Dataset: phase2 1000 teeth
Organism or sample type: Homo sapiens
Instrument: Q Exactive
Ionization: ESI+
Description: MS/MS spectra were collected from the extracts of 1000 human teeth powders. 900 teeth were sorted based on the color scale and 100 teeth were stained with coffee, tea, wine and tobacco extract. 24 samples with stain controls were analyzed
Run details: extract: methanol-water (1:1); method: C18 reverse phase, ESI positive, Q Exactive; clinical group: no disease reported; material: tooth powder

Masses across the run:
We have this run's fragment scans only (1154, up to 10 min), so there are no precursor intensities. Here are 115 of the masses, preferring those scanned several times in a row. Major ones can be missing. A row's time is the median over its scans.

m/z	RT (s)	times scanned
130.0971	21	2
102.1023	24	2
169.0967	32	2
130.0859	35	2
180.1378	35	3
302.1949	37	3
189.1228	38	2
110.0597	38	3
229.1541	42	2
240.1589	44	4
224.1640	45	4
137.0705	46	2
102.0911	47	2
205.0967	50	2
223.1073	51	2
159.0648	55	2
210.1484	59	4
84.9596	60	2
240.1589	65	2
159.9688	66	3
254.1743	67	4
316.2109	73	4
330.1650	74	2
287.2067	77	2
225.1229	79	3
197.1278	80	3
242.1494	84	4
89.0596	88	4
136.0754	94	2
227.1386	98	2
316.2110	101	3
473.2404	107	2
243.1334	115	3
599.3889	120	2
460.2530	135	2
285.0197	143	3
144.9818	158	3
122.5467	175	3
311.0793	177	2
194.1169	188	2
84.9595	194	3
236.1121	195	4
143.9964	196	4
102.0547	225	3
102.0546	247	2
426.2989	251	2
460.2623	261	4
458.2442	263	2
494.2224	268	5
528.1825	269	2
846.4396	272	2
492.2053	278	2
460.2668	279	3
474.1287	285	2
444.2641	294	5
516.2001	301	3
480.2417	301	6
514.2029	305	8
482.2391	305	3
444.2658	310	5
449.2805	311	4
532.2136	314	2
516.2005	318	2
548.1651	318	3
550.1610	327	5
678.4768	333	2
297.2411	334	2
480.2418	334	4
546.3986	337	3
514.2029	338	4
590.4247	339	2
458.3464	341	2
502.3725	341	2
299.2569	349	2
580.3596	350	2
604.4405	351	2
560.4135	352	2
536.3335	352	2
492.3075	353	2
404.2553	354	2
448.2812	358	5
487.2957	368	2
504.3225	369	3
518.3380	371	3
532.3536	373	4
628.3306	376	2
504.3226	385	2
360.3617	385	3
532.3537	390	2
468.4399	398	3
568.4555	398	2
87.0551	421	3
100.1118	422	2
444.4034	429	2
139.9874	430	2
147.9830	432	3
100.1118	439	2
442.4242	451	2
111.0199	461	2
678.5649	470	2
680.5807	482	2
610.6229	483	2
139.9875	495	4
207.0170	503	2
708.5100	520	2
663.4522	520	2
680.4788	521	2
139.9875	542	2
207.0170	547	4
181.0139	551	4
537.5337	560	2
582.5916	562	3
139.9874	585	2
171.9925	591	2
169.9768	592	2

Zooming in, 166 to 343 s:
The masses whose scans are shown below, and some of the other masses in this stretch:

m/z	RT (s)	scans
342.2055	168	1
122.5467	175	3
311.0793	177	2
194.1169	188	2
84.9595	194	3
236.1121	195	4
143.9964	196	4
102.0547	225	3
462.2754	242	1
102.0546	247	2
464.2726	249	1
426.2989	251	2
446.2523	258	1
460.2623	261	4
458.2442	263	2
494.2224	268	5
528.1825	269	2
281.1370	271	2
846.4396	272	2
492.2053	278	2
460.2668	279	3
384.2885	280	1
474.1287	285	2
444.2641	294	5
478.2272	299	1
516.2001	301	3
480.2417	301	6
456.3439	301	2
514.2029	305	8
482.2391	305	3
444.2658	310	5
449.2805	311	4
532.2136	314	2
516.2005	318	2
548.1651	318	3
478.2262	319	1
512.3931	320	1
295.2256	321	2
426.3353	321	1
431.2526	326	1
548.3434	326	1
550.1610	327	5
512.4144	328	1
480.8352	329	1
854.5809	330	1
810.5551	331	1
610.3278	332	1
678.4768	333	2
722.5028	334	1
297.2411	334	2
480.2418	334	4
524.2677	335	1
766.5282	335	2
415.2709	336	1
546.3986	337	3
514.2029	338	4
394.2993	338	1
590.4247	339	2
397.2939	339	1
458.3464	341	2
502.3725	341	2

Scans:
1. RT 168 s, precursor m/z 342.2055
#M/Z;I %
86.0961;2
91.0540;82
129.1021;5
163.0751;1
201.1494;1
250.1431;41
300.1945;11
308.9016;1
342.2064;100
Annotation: Ion formula C21H28NO3+; adduct and structure open.
Fragment ions:
342.2064 = precursor
300.1945 = C19H26NO2+
250.1431 = C14H20NO3+
91.0540 = C7H7+

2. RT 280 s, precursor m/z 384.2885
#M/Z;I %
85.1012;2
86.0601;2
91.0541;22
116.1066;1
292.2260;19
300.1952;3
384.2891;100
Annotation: Ion formula C25H38NO2+; adduct and structure open.
Fragment ions:
384.2891 = precursor
300.1952 = C19H26NO2+
292.2260 = C18H30NO2+
116.1066 = C6H14NO+
91.0541 = C7H7+
86.0601 = C4H8NO+
85.1012 = C6H13+

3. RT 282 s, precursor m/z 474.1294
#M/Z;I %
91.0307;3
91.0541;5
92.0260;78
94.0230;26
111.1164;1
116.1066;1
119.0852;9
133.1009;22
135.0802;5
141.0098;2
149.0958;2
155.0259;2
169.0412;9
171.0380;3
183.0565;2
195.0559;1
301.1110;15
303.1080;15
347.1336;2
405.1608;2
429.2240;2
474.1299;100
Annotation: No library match. Formula: undetermined. Fragments with one fitting formula: 135.0802 C9H11O+, 133.1009 C10H13+, 119.0852 C9H11+, 91.0541 C7H7+.

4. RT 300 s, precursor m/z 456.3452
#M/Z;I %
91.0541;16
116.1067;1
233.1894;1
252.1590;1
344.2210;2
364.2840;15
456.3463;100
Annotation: Likely formula C29H46NO3 ([M]+, ion C29H46NO3+).
Candidates for C29H46NO3 [M]+, with the chance of each:
CC(C)(C)CC(C)(C)c1ccc(OCCOCCOCC[N+](C)(C)Cc2ccccc2)cc1 (in silico) (21%)
something else (79%)
Fragment ions:
456.3463 = precursor
364.2840 = C22H38NO3+
344.2210 = C21H30NO3+
252.1590 = C14H22NO3+
116.1067 = C6H14NO+
91.0541 = C7H7+

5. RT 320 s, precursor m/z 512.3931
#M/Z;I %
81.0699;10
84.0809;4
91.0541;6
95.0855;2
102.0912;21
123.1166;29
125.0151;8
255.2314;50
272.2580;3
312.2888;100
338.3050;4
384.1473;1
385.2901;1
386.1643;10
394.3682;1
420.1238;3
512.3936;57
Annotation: Likely formula C29H53NO6 ([M+H]+, ion C29H54NO6+).
Candidates for C29H53NO6 [M+H]+, with the chance of each:
CCCCCCCCCCCCCC(=O)OCCN1C(C)(C)CC(OC(=O)CCC(=O)O)CC1(C)C (in silico) (17%)
something else (83%)
Fragment ions:
512.3936 = precursor
338.3050 = C21H40NO2+
312.2888 = C19H38NO2+
255.2314 = C16H31O2+
123.1166 = C9H15+
102.0912 = C5H12NO+
91.0541 = C7H7+
84.0809 = C5H10N+
81.0699 = C6H9+

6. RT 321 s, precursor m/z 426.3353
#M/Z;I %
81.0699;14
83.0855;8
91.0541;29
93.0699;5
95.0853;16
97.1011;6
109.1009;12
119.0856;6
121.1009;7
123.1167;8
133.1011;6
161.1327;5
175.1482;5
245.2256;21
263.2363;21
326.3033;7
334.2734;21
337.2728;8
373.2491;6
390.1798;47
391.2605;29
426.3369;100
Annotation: Ion formula probably C28H44NO2+.
Fragment ions:
426.3369 = precursor
334.2734 = C21H36NO2+
326.3033 = C20H40NO2+
263.2363 = C18H31O+
245.2256 = C18H29+
175.1482 = C13H19+
161.1327 = C12H17+
133.1011 = C10H13+
123.1167 = C9H15+
121.1009 = C9H13+
119.0856 = C9H11+
109.1009 = C8H13+
97.1011 = C7H13+
95.0853 = C7H11+
93.0699 = C7H9+
91.0541 = C7H7+
83.0855 = C6H11+
81.0699 = C6H9+

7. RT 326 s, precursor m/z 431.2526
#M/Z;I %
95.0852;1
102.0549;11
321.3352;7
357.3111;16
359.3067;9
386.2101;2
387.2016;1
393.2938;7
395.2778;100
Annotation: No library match. Formula: undetermined. Precursor loses HCl to 395.2778. Fragments with one fitting formula: 102.0549 C4H8NO2+.

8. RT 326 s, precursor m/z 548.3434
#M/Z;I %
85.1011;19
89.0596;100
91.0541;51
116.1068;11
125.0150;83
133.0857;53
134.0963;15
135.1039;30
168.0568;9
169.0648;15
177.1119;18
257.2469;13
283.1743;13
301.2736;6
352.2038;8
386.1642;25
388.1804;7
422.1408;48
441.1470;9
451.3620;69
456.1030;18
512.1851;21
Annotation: Ion formula probably C24H54NO10S+. Likely class: Organic sulfuric acids and derivatives. A better scan would help confirm this.
Fragment ions:
451.3620 = C24H51O7+
301.2736 = C18H37O3+
283.1743 = C12H27O7+
257.2469 = C16H33O2+
177.1119 = C8H17O4+
169.0648 = C12H9O+
133.0857 = C6H13O3+
91.0541 = C7H7+
89.0596 = C4H9O2+
85.1011 = C6H13+

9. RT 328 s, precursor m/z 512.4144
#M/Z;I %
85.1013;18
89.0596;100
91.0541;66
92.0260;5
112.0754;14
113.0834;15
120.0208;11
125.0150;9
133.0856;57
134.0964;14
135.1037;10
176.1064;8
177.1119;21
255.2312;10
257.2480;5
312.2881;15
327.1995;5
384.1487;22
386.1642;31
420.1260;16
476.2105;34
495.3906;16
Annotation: Ion formula probably C26H58NO8+.
Candidates for C26H54O8 [M+NH4]+, with the chance of each:
Dodecylheptaglycol, CCCCCCCCCCCCOCCOCCOCCOCCOCCOCCOCCO (38%)
something else (62%)
Fragment ions:
495.3906 = C26H55O8+
327.1995 = C14H31O8+
257.2480 = C16H33O2+
255.2312 = C16H31O2+
177.1119 = C8H17O4+
176.1064 = C11H14NO+
133.0856 = C6H13O3+
120.0208 = C7H4O2+•
91.0541 = C7H7+
89.0596 = C4H9O2+
85.1013 = C6H13+

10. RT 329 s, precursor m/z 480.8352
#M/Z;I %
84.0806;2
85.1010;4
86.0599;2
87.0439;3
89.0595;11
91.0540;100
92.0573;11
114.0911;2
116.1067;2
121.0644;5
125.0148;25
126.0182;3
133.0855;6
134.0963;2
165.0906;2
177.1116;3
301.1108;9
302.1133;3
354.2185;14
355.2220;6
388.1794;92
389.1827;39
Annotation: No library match. Formula: undetermined. Fragments with one fitting formula: 91.0540 C7H7+, 89.0595 C4H9O2+. Commonly read as 91.0540 (benzyl or tropylium), though other structures fit.

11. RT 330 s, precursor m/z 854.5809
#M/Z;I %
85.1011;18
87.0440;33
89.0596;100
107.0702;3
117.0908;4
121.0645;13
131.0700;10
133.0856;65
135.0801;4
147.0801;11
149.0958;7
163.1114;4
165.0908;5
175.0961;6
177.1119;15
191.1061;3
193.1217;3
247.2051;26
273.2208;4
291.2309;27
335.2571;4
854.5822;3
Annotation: Tentatively CCCCCCCCCc1ccc(OCCOCCOCCOCCOCCOCCOCCOCCOCCOCCOCCOCCOCCOCCO)cc1 or a related isomer (C43H80O15, [M+NH4]+).
Candidates for C43H80O15 [M+NH4]+, with the chance of each:
CCCCCCCCCc1ccc(OCCOCCOCCOCCOCCOCCOCCOCCOCCOCCOCCOCCOCCOCCO)cc1 (33%)
CCC(C)CCC(CC)c1ccc(OCCOCCOCCOCCOCCOCCOCCOCCOCCOCCOCCOCCOCCOCCO)cc1 (6%)
CCCCCCC(C)(C)c1ccc(OCCOCCOCCOCCOCCOCCOCCOCCOCCOCCOCCOCCOCCOCCO)cc1 (4%)
something else (57%)
Fragment ions:
854.5822 = precursor
291.2309 = C19H31O2+
247.2051 = C17H27O+
177.1119 = C8H17O4+
175.0961 = C8H15O4+
165.0908 = C10H13O2+
163.1114 = C11H15O+
149.0958 = C10H13O+
147.0801 = C10H11O+
133.0856 = C6H13O3+
131.0700 = C6H11O3+
121.0645 = C8H9O+
89.0596 = C4H9O2+
87.0440 = C4H7O2+
85.1011 = C6H13+

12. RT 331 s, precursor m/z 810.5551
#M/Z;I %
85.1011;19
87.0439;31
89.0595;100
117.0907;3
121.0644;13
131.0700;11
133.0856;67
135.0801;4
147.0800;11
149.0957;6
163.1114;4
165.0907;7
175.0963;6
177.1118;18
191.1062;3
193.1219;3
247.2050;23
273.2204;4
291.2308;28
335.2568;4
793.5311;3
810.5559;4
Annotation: Tentatively CCCCCCCCCc1ccc(OCCOCCOCCOCCOCCOCCOCCOCCOCCOCCOCCOCCOCCO)cc1 or a related isomer (C41H76O14, [M+NH4]+).
Candidates for C41H76O14 [M+NH4]+, with the chance of each:
CCCCCCCCCc1ccc(OCCOCCOCCOCCOCCOCCOCCOCCOCCOCCOCCOCCOCCO)cc1 (23%)
CCCCCCC(C)(C)c1ccc(OCCOCCOCCOCCOCCOCCOCCOCCOCCOCCOCCOCCOCCO)cc1 (5%)
CCC(C)CCC(CC)c1ccc(OCCOCCOCCOCCOCCOCCOCCOCCOCCOCCOCCOCCOCCO)cc1 (5%)
CCCCCC(C)(CC)c1ccc(OCCOCCOCCOCCOCCOCCOCCOCCOCCOCCOCCOCCOCCO)cc1 (3%)
something else (64%)
Fragment ions:
810.5559 = precursor
291.2308 = C19H31O2+
247.2050 = C17H27O+
177.1118 = C8H17O4+
175.0963 = C8H15O4+
165.0907 = C10H13O2+
163.1114 = C11H15O+
149.0957 = C10H13O+
147.0800 = C10H11O+
133.0856 = C6H13O3+
131.0700 = C6H11O3+
121.0644 = C8H9O+
89.0595 = C4H9O2+
87.0439 = C4H7O2+
85.1011 = C6H13+

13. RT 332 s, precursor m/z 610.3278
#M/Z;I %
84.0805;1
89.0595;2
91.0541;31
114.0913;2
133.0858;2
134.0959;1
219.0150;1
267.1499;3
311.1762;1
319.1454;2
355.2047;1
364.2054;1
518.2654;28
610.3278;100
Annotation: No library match. Formula: undetermined. Fragments with one fitting formula: 133.0858 C6H13O3+, 114.0913 C6H12NO+, 91.0541 C7H7+, 89.0595 C4H9O2+. Commonly read as 91.0541 (benzyl or tropylium), though other structures fit.

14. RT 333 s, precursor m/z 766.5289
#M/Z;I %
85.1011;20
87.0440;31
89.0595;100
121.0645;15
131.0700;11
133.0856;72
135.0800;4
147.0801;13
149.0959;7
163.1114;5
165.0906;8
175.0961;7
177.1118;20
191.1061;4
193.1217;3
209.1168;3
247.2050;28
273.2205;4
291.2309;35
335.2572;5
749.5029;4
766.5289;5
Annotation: Tentatively CCCCCCCCCc1ccc(OCCOCCOCCOCCOCCOCCOCCOCCOCCOCCOCCOCCO)cc1 or a related isomer (C39H72O13, [M+NH4]+).
Candidates for C39H72O13 [M+NH4]+, with the chance of each:
CCCCCCCCCc1ccc(OCCOCCOCCOCCOCCOCCOCCOCCOCCOCCOCCOCCO)cc1 (33%)
CCCCCCC(C)(C)c1ccc(OCCOCCOCCOCCOCCOCCOCCOCCOCCOCCOCCOCCO)cc1 (4%)
something else (63%)
Fragment ions:
766.5289 = precursor
335.2572 = C21H35O3+
291.2309 = C19H31O2+
273.2205 = C19H29O+
247.2050 = C17H27O+
177.1118 = C8H17O4+
175.0961 = C8H15O4+
165.0906 = C10H13O2+
163.1114 = C11H15O+
149.0959 = C10H13O+
147.0801 = C10H11O+
135.0800 = C9H11O+
133.0856 = C6H13O3+
131.0700 = C6H11O3+
121.0645 = C8H9O+
89.0595 = C4H9O2+
87.0440 = C4H7O2+
85.1011 = C6H13+

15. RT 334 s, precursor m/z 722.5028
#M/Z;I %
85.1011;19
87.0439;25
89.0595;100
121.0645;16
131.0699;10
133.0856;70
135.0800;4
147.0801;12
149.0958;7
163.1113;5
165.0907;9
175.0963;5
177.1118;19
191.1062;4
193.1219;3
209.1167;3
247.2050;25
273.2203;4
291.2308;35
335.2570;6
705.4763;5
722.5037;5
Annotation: Tentatively CCCCCCCCCc1ccc(OCCOCCOCCOCCOCCOCCOCCOCCOCCOCCOCCO)cc1 or a related isomer (C37H68O12, [M+NH4]+).
Candidates for C37H68O12 [M+NH4]+, with the chance of each:
CCCCCCCCCc1ccc(OCCOCCOCCOCCOCCOCCOCCOCCOCCOCCOCCO)cc1 (34%)
CCCCCCC(C)(C)c1ccc(OCCOCCOCCOCCOCCOCCOCCOCCOCCOCCOCCO)cc1 (9%)
CCC(C)CCC(CC)c1ccc(OCCOCCOCCOCCOCCOCCOCCOCCOCCOCCOCCO)cc1 (4%)
something else (53%)
Fragment ions:
722.5037 = precursor
705.4763 = C37H69O12+
335.2570 = C21H35O3+
291.2308 = C19H31O2+
247.2050 = C17H27O+
191.1062 = C12H15O2+
177.1118 = C8H17O4+
175.0963 = C8H15O4+
165.0907 = C10H13O2+
163.1113 = C11H15O+
149.0958 = C10H13O+
147.0801 = C10H11O+
135.0800 = C9H11O+
133.0856 = C6H13O3+
131.0699 = C6H11O3+
121.0645 = C8H9O+
89.0595 = C4H9O2+
87.0439 = C4H7O2+
85.1011 = C6H13+

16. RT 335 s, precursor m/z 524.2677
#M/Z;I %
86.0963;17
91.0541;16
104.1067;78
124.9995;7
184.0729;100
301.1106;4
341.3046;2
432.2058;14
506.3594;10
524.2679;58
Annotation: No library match. Tentative formulas, best first: C27H44NO5P2+ 0.19. Fragments with one fitting formula: 104.1067 C5H14NO+, 91.0541 C7H7+, 86.0963 C5H12N+. Commonly read as 104.1067 (choline), 91.0541 (benzyl or tropylium), though other structures fit.

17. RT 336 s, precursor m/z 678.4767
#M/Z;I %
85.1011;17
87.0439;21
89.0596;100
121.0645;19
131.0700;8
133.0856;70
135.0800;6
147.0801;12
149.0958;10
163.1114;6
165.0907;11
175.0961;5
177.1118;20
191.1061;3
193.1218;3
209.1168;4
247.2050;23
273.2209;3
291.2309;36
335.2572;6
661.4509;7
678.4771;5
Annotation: Tentatively CCCCCCCCCc1ccc(OCCOCCOCCOCCOCCOCCOCCOCCOCCOCCO)cc1 or a related isomer (C35H64O11, [M+NH4]+).
Candidates for C35H64O11 [M+NH4]+, with the chance of each:
CCCCCCCCCc1ccc(OCCOCCOCCOCCOCCOCCOCCOCCOCCOCCO)cc1 (18%)
CCCCCCC(C)(C)c1ccc(OCCOCCOCCOCCOCCOCCOCCOCCOCCOCCO)cc1 (14%)
CC(C)CC(C)CC(C)c1ccc(OCCOCCOCCOCCOCCOCCOCCOCCOCCOCCO)cc1 (6%)
something else (62%)
Fragment ions:
678.4771 = precursor
661.4509 = C35H65O11+
335.2572 = C21H35O3+
291.2309 = C19H31O2+
247.2050 = C17H27O+
209.1168 = C12H17O3+
177.1118 = C8H17O4+
175.0961 = C8H15O4+
165.0907 = C10H13O2+
163.1114 = C11H15O+
149.0958 = C10H13O+
147.0801 = C10H11O+
135.0800 = C9H11O+
133.0856 = C6H13O3+
131.0700 = C6H11O3+
121.0645 = C8H9O+
89.0596 = C4H9O2+
87.0439 = C4H7O2+
85.1011 = C6H13+

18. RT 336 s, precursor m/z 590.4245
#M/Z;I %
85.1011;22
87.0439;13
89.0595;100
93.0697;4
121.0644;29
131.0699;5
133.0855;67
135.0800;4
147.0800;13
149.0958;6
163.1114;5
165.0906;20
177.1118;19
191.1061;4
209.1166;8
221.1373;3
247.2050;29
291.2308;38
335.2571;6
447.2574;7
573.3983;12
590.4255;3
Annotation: Tentatively CCCCCCCCCc1ccc(OCCOCCOCCOCCOCCOCCOCCOCCO)cc1 or a related isomer (C31H56O9, [M+NH4]+).
Candidates for C31H56O9 [M+NH4]+, with the chance of each:
CCCCCCCCCc1ccc(OCCOCCOCCOCCOCCOCCOCCOCCO)cc1 (30%)
CCCCCCC(C)(C)c1ccc(OCCOCCOCCOCCOCCOCCOCCOCCO)cc1 (20%)
something else (50%)
Fragment ions:
590.4255 = precursor
573.3983 = C31H57O9+
447.2574 = C22H39O9+
291.2308 = C19H31O2+
247.2050 = C17H27O+
209.1166 = C12H17O3+
165.0906 = C10H13O2+
163.1114 = C11H15O+
149.0958 = C10H13O+
147.0800 = C10H11O+
135.0800 = C9H11O+
131.0699 = C6H11O3+
121.0644 = C8H9O+
87.0439 = C4H7O2+
85.1011 = C6H13+

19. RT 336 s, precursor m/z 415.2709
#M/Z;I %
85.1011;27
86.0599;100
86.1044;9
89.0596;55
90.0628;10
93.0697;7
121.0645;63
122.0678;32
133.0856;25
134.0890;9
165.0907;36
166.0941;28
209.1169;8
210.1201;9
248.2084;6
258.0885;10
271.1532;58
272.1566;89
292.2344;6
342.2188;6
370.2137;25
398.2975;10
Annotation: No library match. Formula: undetermined. Precursor loses C2H7N to 370.2137. Fragments with one fitting formula: 93.0697 C7H9+, 89.0596 C4H9O2+, 86.0599 C4H8NO+, 85.1011 C6H13+. Commonly read as 89.0596 (polyethylene glycol unit), though other structures fit.

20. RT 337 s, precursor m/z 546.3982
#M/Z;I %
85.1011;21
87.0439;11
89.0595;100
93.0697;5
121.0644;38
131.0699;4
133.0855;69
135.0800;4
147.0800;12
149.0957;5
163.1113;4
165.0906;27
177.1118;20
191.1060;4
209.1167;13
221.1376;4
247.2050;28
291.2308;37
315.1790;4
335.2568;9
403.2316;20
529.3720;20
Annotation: Tentatively CCCCCCCCCc1ccc(OCCOCCOCCOCCOCCOCCOCCO)cc1 or a related isomer (C29H52O8, [M+NH4]+). Likely class: Benzene and substituted derivatives.
Candidates for C29H52O8 [M+NH4]+, with the chance of each:
CCCCCCCCCc1ccc(OCCOCCOCCOCCOCCOCCOCCO)cc1 (22%)
CCCCCCC(C)(C)c1ccc(OCCOCCOCCOCCOCCOCCOCCO)cc1 (18%)
something else (60%)
Fragment ions:
529.3720 = C29H53O8+
403.2316 = C20H35O8+
291.2308 = C19H31O2+
247.2050 = C17H27O+
209.1167 = C12H17O3+
165.0906 = C10H13O2+
163.1113 = C11H15O+
149.0957 = C10H13O+
147.0800 = C10H11O+
121.0644 = C8H9O+
93.0697 = C7H9+
87.0439 = C4H7O2+
85.1011 = C6H13+

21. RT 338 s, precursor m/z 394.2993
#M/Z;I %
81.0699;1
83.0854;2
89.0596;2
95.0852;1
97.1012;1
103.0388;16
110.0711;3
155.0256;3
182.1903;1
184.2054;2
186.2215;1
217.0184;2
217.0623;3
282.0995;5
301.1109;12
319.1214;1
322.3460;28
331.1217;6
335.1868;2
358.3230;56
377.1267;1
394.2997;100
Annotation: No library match. Formula: undetermined. Precursor loses HCl to 358.3230. Fragments with one fitting formula: 103.0388 C4H7O3+.

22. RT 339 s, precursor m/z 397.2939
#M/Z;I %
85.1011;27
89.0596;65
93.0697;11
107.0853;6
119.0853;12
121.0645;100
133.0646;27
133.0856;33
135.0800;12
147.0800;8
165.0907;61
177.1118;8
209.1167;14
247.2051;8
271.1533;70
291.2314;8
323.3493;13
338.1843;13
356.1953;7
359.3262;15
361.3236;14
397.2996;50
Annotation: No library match. Tentative formulas, best first: C23H41O5+ 0.57. Assuming C23H41O5+: fragments: 291.2314 C19H31O2+, 271.1533 C14H23O5+, 247.2051 C17H27O+, 209.1167 C12H17O3+, 165.0907 C10H13O2+, 147.0800 C10H11O+, 135.0800 C9H11O+, 133.0646 C9H9O+, 121.0645 C8H9O+, 119.0853 C9H11+, 107.0853 C8H11+, 93.0697 C7H9+, 85.1011 C6H13+.

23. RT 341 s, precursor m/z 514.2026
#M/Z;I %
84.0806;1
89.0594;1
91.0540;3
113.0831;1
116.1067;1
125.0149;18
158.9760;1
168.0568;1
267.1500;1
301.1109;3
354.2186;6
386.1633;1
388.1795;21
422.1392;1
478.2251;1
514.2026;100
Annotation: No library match. Tentative formulas, best first: C20H37NO12P+ 0.55. Assuming C20H37NO12P+: assigned ions: 116.1067 C6H14NO+, 91.0540 C7H7+.

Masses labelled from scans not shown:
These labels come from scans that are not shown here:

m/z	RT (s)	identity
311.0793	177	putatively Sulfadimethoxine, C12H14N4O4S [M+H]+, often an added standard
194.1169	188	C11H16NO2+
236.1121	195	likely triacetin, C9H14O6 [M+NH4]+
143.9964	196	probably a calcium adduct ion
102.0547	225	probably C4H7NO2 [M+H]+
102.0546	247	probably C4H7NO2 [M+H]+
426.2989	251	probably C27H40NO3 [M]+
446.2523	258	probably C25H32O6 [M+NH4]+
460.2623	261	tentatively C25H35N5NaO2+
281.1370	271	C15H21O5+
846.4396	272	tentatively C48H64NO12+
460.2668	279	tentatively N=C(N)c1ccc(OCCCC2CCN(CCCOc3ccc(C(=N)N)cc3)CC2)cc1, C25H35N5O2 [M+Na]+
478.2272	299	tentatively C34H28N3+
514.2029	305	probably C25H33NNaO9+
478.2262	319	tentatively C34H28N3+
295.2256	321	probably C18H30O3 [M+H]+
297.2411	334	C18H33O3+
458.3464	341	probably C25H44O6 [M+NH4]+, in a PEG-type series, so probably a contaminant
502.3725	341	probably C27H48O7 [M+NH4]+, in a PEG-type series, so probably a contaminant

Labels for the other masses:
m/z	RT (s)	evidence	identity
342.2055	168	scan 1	C21H28NO3+
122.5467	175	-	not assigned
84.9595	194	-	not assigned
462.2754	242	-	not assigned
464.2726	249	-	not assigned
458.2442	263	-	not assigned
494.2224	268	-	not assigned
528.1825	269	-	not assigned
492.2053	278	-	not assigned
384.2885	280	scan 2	C25H38NO2+
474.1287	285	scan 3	not assigned
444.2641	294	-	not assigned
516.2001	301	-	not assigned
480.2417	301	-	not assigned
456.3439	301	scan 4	probably C29H46NO3 [M]+
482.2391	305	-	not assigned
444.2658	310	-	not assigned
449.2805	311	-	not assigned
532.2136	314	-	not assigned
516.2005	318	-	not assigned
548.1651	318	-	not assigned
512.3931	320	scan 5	probably C29H53NO6 [M+H]+
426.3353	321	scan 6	tentatively C28H44NO2+
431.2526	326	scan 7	not assigned
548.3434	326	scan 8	tentatively C24H54NO10S+
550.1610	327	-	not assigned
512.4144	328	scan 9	tentatively C26H58NO8+
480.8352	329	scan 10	not assigned
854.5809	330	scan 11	tentatively CCCCCCCCCc1ccc(OCCOCCOCCOCCOCCOCCOCCOCCOCCOCCOCCOCCOCCOCCO)cc1 or an isomer, C43H80O15 [M+NH4]+, usually a lab contaminant
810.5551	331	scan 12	tentatively CCCCCCCCCc1ccc(OCCOCCOCCOCCOCCOCCOCCOCCOCCOCCOCCOCCOCCO)cc1 or an isomer, C41H76O14 [M+NH4]+, usually a lab contaminant
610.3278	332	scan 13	not assigned
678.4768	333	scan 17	tentatively CCCCCCCCCc1ccc(OCCOCCOCCOCCOCCOCCOCCOCCOCCOCCO)cc1 or an isomer, C35H64O11 [M+NH4]+, usually a lab contaminant
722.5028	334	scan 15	tentatively CCCCCCCCCc1ccc(OCCOCCOCCOCCOCCOCCOCCOCCOCCOCCOCCO)cc1 or an isomer, C37H68O12 [M+NH4]+, usually a lab contaminant
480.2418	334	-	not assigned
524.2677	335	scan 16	not assigned
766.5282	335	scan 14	tentatively CCCCCCCCCc1ccc(OCCOCCOCCOCCOCCOCCOCCOCCOCCOCCOCCOCCO)cc1 or an isomer, C39H72O13 [M+NH4]+, usually a lab contaminant
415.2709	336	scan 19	not assigned
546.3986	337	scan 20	tentatively CCCCCCCCCc1ccc(OCCOCCOCCOCCOCCOCCOCCO)cc1 or an isomer, C29H52O8 [M+NH4]+, usually a lab contaminant
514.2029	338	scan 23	not assigned
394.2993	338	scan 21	not assigned
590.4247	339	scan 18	tentatively CCCCCCCCCc1ccc(OCCOCCOCCOCCOCCOCCOCCOCCO)cc1 or an isomer, C31H56O9 [M+NH4]+, usually a lab contaminant
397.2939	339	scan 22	not assigned